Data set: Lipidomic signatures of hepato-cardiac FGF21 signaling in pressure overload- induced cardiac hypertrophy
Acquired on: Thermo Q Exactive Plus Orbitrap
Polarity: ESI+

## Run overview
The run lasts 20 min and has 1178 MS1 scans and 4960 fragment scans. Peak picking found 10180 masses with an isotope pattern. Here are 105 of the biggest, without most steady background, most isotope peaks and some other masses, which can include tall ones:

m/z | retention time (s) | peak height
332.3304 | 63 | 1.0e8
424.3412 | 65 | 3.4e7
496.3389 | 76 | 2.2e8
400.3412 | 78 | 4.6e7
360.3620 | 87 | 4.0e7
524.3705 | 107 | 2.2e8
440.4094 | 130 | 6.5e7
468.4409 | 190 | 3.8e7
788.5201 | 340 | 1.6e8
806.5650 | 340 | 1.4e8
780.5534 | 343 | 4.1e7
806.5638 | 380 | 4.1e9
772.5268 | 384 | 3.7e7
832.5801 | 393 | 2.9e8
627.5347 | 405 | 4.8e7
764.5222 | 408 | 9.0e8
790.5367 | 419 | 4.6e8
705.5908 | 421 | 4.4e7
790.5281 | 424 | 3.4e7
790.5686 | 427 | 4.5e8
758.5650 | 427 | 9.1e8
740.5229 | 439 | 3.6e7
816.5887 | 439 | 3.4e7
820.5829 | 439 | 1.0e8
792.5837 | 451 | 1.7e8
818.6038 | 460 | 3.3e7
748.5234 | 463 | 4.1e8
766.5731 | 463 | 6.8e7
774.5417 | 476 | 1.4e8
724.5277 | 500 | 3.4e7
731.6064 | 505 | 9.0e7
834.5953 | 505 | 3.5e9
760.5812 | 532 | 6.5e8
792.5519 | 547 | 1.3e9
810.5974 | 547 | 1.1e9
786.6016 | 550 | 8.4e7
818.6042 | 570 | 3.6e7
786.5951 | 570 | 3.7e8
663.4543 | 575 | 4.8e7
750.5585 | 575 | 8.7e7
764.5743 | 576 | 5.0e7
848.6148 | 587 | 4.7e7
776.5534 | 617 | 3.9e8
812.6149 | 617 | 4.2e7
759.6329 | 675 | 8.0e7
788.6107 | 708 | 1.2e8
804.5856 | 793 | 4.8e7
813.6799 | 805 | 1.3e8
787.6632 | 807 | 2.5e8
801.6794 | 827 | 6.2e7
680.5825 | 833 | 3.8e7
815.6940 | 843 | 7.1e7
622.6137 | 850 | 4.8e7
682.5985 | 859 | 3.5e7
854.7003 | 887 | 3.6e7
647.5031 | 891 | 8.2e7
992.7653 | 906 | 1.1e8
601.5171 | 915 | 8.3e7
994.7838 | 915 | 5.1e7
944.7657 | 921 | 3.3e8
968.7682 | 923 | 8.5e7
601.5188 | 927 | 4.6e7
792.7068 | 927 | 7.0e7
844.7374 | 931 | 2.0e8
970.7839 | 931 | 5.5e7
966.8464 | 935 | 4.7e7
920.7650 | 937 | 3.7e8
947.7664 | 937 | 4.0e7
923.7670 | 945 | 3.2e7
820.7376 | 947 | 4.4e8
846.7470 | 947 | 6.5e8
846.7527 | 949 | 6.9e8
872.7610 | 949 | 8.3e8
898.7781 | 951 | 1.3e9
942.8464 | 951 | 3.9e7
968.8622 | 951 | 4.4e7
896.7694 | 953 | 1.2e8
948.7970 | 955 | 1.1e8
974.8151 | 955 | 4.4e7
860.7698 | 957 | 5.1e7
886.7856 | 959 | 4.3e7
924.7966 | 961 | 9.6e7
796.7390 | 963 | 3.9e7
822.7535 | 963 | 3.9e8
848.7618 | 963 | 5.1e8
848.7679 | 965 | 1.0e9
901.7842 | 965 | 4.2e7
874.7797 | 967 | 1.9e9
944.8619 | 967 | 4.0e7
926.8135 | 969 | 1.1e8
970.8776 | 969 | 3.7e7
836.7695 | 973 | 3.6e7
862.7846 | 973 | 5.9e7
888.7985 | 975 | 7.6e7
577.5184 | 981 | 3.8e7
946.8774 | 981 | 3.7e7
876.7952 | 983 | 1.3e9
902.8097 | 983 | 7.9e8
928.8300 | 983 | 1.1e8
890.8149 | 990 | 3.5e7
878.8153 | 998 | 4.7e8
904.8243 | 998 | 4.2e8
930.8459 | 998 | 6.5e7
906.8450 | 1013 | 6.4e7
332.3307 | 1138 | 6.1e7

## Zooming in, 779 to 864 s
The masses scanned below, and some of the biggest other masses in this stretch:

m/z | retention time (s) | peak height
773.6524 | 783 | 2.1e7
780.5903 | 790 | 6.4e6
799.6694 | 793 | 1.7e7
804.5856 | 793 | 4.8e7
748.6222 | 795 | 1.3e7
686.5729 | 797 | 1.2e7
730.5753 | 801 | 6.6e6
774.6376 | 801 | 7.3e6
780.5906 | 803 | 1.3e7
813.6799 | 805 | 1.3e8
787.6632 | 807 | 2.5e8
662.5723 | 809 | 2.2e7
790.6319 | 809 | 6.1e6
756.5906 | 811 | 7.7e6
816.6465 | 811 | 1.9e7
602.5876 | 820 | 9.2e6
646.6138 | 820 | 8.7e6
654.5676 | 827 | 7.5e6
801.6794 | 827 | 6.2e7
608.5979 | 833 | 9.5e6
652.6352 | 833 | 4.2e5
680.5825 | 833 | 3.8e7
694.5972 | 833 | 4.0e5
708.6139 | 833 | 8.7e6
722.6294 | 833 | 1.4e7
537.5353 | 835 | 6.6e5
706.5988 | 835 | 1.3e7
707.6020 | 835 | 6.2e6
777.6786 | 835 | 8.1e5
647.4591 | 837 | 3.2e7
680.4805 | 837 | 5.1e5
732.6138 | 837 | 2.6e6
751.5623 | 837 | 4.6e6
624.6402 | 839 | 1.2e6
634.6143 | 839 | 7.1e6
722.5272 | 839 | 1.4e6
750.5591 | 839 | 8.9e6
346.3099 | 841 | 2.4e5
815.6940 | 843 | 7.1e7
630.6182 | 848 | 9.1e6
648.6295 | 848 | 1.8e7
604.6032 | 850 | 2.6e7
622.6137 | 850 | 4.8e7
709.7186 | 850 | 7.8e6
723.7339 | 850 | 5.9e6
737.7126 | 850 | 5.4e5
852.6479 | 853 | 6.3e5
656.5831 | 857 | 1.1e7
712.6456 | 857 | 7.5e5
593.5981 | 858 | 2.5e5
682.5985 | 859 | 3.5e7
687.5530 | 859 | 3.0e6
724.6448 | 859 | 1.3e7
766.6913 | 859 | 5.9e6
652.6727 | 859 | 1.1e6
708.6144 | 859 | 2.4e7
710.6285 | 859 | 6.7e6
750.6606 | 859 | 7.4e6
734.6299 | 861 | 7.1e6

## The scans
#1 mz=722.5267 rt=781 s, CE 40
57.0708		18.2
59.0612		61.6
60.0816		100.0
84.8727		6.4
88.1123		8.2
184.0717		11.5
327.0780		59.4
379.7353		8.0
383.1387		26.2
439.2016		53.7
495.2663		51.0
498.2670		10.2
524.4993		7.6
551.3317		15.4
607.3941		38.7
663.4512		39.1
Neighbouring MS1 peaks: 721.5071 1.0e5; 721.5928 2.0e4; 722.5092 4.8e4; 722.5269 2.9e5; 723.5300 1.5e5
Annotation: Small ions: 88.1123 C5H14N+, 60.0816 C3H10N+, 59.0612 C2H7N2+, 57.0708 C4H9+.

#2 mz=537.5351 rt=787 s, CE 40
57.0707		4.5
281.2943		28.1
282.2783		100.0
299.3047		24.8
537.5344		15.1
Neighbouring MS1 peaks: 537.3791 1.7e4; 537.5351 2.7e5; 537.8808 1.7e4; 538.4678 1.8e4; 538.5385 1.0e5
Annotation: The ion is C34H69N2O2+.

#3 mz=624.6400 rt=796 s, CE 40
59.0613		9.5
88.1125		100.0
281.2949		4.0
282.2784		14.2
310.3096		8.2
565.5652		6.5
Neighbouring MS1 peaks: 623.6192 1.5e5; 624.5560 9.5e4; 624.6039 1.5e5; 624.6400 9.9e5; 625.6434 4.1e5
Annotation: Small ions: 88.1125 C5H14N+, 59.0613 C2H7N2+. Ranked ion formulas (unconfirmed): C44H82N+ 0.16.

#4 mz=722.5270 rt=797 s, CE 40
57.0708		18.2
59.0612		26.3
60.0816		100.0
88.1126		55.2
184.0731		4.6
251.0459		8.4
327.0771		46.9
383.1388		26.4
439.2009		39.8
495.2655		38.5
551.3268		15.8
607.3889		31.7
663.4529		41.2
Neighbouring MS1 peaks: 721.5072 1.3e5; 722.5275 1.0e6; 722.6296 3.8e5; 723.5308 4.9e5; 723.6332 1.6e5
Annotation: Small ions: 88.1126 C5H14N+, 60.0816 C3H10N+, 59.0612 C2H7N2+, 57.0708 C4H9+.

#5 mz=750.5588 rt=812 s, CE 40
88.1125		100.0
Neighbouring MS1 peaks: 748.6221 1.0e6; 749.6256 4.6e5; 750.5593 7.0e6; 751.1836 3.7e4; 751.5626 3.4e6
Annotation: Best ion formula, uncertain: C45H77NNaO6+. This ion alone may not settle the call. Confidence 0.56.
Assigned peaks: 88.1125 C5H14N+

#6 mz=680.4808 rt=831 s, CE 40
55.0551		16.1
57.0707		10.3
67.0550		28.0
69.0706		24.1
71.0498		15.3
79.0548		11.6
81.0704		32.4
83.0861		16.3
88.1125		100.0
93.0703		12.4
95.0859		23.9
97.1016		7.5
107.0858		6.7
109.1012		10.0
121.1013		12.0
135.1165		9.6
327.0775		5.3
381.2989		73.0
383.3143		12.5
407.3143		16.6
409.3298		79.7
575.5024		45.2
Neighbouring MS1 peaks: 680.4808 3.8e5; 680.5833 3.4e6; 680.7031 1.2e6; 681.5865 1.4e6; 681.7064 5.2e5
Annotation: The ion is C42H67NO4P+. This ion alone may not settle the call. Confidence 0.94.
Assigned peaks: 55.0551 C4H7+ | 57.0707 C4H9+ | 67.0550 C5H7+ | 69.0706 C5H9+ | 71.0498 C4H7O+ | 79.0548 C6H7+ | 81.0704 C6H9+ | 83.0861 C6H11+ | 93.0703 C7H9+ | 95.0859 C7H11+ | 97.1016 C7H13+ | 107.0858 C8H11+ | 109.1012 C8H13+ | 121.1013 C9H13+ | 135.1165 C10H15+ | 327.0775 C18H16O4P+

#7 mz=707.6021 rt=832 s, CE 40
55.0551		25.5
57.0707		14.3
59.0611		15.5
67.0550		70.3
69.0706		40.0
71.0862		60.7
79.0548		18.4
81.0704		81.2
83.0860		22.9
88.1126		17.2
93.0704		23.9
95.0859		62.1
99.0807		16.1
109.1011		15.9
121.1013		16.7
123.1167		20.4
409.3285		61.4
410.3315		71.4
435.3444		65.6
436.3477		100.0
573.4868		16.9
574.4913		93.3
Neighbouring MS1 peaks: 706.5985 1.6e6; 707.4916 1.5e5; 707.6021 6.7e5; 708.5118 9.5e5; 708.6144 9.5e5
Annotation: Best ion formula, uncertain: C43H80NO6+. What was isolated is the M+1 isotope of that ion. Confidence 0.56.

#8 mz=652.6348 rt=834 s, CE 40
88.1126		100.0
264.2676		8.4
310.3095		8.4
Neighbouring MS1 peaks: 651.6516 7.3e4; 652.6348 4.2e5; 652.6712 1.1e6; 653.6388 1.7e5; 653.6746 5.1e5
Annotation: Small ions: 88.1126 C5H14N+. Ranked ion formulas (unconfirmed): C45H82NO+ 0.16. The spectrum may be mixed.

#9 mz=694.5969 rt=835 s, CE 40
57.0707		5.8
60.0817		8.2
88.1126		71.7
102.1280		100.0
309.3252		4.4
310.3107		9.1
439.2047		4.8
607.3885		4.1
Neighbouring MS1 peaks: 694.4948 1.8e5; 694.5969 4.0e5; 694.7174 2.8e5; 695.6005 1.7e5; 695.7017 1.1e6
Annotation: The ion is C42H80NO6+. Confidence 0.94. Likely class: Glycerolipids. A better scan would help confirm this. The spectrum may be mixed.
Assigned peaks: 57.0707 C4H9+ | 310.3107 C20H40NO+

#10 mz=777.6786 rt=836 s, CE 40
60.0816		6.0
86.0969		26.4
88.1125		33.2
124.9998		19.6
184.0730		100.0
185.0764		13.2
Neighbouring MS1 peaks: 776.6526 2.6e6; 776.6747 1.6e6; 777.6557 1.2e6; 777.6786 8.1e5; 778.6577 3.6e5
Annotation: Small ions: 88.1125 C5H14N+, 86.0969 C5H12N+, 60.0816 C3H10N+. The spectrum may be mixed.

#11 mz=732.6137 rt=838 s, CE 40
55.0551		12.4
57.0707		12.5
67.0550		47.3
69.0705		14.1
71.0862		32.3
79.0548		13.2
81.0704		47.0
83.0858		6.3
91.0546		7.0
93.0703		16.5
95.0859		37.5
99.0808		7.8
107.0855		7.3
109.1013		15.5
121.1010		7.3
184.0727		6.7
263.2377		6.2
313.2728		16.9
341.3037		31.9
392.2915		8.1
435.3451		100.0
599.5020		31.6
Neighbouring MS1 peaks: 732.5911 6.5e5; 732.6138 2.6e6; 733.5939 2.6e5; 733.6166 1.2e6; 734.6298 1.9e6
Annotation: Level 3: TG 42:4 | C45H78O6 | [M+NH4]+.
Assigned peaks: 55.0551 C4H7+ | 57.0707 C4H9+ | 67.0550 C5H7+ | 69.0705 C5H9+ | 71.0862 C5H11+ | 79.0548 C6H7+ | 81.0704 C6H9+ | 83.0858 C6H11+ | 91.0546 C7H7+ | 93.0703 C7H9+ | 95.0859 C7H11+ | 99.0808 C6H11O+ | 107.0855 C8H11+ | 109.1013 C8H13+ | 121.1010 C9H13+ | 263.2377 C18H31O+ | 313.2728 C19H37O3+ | 599.5020 C39H67O4+

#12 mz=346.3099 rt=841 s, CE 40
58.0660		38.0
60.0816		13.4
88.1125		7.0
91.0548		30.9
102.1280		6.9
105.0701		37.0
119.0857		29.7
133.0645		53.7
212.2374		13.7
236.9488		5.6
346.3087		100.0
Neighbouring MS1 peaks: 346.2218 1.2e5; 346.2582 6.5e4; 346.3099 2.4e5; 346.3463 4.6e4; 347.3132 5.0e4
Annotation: Ranked ion formulas (unconfirmed): C23H40NO+ 0.95. The first would be C23H39NO as [M+H]+. If C23H40NO+: fragment formulas: 212.2374 C14H30N+, 133.0645 C9H9O+, 119.0857 C9H11+, 105.0701 C8H9+, 102.1280 C6H16N+, 91.0548 C7H7+, 88.1125 C5H14N+, 60.0816 C3H10N+, 58.0660 C3H8N+. The spectrum may be mixed.

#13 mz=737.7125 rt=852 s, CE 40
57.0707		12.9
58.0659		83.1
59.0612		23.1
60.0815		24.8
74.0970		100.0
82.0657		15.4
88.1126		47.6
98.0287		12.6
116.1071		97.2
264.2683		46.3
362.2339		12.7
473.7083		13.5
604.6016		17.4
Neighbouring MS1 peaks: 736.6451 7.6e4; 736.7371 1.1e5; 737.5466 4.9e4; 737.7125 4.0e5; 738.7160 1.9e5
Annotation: Formula only (level 4): C46H92N2O4, [M+H]+.
Assigned peaks: 57.0707 C4H9+ | 58.0659 C3H8N+ | 59.0612 C2H7N2+ | 60.0815 C3H10N+ | 74.0970 C4H12N+ | 82.0657 C5H8N+ | 88.1126 C5H14N+ | 116.1071 C6H14NO+ | 264.2683 C18H34N+ | 604.6016 C40H78NO2+

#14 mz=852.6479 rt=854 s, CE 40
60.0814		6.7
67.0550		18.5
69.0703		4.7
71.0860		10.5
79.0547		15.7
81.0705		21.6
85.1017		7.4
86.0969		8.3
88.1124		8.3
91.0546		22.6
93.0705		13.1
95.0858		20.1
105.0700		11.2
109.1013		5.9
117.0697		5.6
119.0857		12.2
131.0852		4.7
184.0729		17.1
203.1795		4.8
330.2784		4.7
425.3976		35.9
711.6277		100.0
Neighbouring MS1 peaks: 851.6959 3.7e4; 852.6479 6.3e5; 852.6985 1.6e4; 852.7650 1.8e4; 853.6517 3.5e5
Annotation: The ion is C49H91NO8P+. Confidence 0.97. Likely class: Glycerophospholipids.
Assigned peaks: 60.0814 C3H10N+ | 67.0550 C5H7+ | 69.0703 C5H9+ | 71.0860 C5H11+ | 79.0547 C6H7+ | 81.0705 C6H9+ | 85.1017 C6H13+ | 86.0969 C5H12N+ | 88.1124 C5H14N+ | 91.0546 C7H7+ | 93.0705 C7H9+ | 95.0858 C7H11+ | 105.0700 C8H9+ | 109.1013 C8H13+ | 117.0697 C9H9+ | 119.0857 C9H11+ | 131.0852 C10H11+ | 184.0729 C5H15NO4P+ | 203.1795 C15H23+ | 330.2784 C22H36NO+ | 425.3976 C27H53O3+ | 711.6277 C47H83O4+

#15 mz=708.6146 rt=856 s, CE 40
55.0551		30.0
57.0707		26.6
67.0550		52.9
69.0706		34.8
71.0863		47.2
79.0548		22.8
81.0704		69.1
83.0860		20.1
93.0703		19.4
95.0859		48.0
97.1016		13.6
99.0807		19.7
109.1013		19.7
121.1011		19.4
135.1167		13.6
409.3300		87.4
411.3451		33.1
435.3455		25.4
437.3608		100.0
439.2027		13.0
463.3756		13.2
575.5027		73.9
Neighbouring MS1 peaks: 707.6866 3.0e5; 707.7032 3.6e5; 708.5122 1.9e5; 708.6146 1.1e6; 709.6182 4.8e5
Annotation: Level 3: TG 40:2 | C43H78O6 | [M+NH4]+. Sum composition; the individual chains are not resolved.
Assigned peaks: 55.0551 C4H7+ | 57.0707 C4H9+ | 67.0550 C5H7+ | 69.0706 C5H9+ | 71.0863 C5H11+ | 79.0548 C6H7+ | 81.0704 C6H9+ | 83.0860 C6H11+ | 93.0703 C7H9+ | 95.0859 C7H11+ | 97.1016 C7H13+ | 99.0807 C6H11O+ | 109.1013 C8H13+ | 121.1011 C9H13+ | 135.1167 C10H15+ | 409.3300 C25H45O4+ | 575.5027 C37H67O4+

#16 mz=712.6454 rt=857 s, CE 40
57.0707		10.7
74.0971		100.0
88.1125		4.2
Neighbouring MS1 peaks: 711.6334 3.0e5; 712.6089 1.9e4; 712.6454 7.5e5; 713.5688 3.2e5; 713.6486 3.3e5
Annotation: Best ion formula, uncertain: C43H86NO6+. Confidence 0.71.
Assigned peaks: 57.0707 C4H9+

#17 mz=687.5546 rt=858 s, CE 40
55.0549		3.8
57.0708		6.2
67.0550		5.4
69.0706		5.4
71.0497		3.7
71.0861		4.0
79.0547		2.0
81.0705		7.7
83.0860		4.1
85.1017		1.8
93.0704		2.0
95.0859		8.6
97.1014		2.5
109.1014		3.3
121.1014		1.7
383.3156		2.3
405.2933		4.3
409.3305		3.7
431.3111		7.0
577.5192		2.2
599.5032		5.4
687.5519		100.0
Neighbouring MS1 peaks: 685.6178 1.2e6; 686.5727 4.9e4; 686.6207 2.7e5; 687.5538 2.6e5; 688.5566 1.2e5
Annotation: C41H76NaO6+; most likely C41H76O6 as [M+Na]+. No structure assigned. Confidence 0.98.
Assigned peaks: 55.0549 C4H7+ | 57.0708 C4H9+ | 67.0550 C5H7+ | 69.0706 C5H9+ | 71.0497 C4H7O+ | 71.0861 C5H11+ | 79.0547 C6H7+ | 81.0705 C6H9+ | 83.0860 C6H11+ | 85.1017 C6H13+ | 93.0704 C7H9+ | 95.0859 C7H11+ | 97.1014 C7H13+ | 109.1014 C8H13+ | 121.1014 C9H13+ | 687.5519 precursor

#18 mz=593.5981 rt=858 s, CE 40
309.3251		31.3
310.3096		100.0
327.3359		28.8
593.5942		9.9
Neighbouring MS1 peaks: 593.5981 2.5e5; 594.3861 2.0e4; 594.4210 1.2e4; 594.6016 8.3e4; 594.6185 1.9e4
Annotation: Best ion formula, uncertain: C38H77N2O2+. The call may need more than this one scan. Confidence 0.84.
Candidates for C38H76N2O2 [M+H]+, with the chance of each: CCCCCCCCCCCCCCCCCC(=O)NCCNC(=O)CCCCCCCCCCCCCCCCC (0.52) | N-(2-aminoethyl)-N-octadecanoyloctadecanamide, CCCCCCCCCCCCCCCCCC(=O)N(CCN)C(=O)CCCCCCCCCCCCCCCCC (0.03) | other (0.45)
Assigned peaks: 310.3096 C20H40NO+ | 593.5942 precursor

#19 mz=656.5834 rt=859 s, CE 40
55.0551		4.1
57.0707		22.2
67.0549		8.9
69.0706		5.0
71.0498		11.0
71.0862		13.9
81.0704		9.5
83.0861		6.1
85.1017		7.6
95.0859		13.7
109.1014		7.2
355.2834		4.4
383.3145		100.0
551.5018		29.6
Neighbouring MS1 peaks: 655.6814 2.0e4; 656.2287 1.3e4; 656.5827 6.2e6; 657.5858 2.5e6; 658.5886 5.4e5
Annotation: C39H78NO6+; most likely C39H74O6 as [M+NH4]+. No structure assigned. Confidence 1.00. Likely class: Glycerolipids.
Assigned peaks: 55.0551 C4H7+ | 57.0707 C4H9+ | 67.0549 C5H7+ | 69.0706 C5H9+ | 71.0498 C4H7O+ | 71.0862 C5H11+ | 81.0704 C6H9+ | 83.0861 C6H11+ | 85.1017 C6H13+ | 95.0859 C7H11+ | 109.1014 C8H13+ | 355.2834 C21H39O4+ | 383.3145 C23H43O4+ | 551.5018 C35H67O4+

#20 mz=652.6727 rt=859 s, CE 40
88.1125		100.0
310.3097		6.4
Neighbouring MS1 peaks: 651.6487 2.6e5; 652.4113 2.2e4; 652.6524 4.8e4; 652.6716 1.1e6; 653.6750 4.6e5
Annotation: Small ions: 88.1125 C5H14N+. Ranked ion formulas (unconfirmed): C46H86N+ 0.54.

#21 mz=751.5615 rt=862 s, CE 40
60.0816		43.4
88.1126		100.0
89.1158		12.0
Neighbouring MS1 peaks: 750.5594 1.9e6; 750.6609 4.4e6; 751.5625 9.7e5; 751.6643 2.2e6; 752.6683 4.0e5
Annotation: Small ions: 88.1126 C5H14N+, 60.0816 C3H10N+. The spectrum may be mixed.

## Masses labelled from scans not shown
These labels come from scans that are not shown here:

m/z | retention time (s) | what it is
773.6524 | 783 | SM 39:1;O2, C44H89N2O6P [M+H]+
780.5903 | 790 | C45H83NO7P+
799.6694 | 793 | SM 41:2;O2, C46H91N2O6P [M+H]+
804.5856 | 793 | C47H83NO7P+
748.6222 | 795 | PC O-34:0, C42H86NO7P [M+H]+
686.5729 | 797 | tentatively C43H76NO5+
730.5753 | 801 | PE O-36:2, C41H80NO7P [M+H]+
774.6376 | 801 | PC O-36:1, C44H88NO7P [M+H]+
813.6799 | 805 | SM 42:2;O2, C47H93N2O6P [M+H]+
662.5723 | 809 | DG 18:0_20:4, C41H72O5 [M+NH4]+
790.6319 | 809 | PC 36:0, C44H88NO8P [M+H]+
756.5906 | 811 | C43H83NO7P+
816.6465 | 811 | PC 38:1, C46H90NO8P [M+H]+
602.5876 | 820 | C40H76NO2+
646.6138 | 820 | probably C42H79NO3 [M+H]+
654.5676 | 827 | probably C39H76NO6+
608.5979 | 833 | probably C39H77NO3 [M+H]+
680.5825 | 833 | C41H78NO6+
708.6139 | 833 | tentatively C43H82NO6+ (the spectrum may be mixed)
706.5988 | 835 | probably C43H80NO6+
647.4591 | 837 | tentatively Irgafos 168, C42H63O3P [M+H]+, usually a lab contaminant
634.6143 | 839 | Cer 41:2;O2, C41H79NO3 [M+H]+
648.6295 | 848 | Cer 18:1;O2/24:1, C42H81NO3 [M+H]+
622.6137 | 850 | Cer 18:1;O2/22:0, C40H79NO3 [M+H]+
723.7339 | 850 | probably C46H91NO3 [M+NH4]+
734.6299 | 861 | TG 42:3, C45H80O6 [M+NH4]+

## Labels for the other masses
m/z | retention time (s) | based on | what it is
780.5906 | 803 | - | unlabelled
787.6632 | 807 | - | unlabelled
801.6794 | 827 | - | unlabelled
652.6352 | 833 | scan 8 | unlabelled
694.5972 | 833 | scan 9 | probably C42H80NO6+ (the spectrum may be mixed)
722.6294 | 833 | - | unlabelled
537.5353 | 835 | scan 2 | probably C34H69N2O2+
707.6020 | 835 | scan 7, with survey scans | probably an isotope peak of 706.5988
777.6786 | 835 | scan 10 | unlabelled
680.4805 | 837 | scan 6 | probably C42H67NO4P+
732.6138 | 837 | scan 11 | TG 42:4, C45H78O6 [M+NH4]+
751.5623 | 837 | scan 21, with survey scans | probably an isotope peak of 750.5591
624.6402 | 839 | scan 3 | unlabelled
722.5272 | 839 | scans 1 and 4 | unlabelled
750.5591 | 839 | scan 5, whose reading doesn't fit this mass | unlabelled
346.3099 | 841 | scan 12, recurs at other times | unlabelled (perhaps background, or a peak's tail)
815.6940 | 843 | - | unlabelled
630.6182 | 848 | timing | probably [M+H-H2O]+ of the molecule that gives 648.6295 (Cer 18:1;O2/24:1)
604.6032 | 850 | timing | probably [M+H-H2O]+ of the molecule that gives 622.6137 (Cer 18:1;O2/22:0)
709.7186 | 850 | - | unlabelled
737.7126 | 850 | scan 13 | probably C46H92N2O4 [M+H]+
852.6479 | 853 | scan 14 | C49H91NO8P+
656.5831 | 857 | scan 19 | probably C39H74O6 [M+NH4]+
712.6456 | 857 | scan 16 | tentatively C43H86NO6+
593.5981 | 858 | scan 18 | tentatively C38H77N2O2+
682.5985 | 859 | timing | probably [M+NH4]+ of the molecule that gives 687.5530 (C41H76O6)
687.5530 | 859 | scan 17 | probably C41H76O6 [M+Na]+
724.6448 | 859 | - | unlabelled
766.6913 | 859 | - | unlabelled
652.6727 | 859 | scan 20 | unlabelled
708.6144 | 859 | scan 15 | TG 40:2, C43H78O6 [M+NH4]+
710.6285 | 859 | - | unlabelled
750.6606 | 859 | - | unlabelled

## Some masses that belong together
- At 848 s, 2 masses probably come from one molecule, Cer 18:1;O2/24:1 (C42H81NO3): 648.6295 [M+H]+ and 630.6182 [M+H-H2O]+.
- At 850 s, 2 masses probably come from one molecule, Cer 18:1;O2/22:0 (C40H79NO3): 622.6137 [M+H]+ and 604.6032 [M+H-H2O]+.
- At 859 s, 2 masses probably come from one molecule, C41H76O6: 687.5530 [M+Na]+ and 682.5985 [M+NH4]+.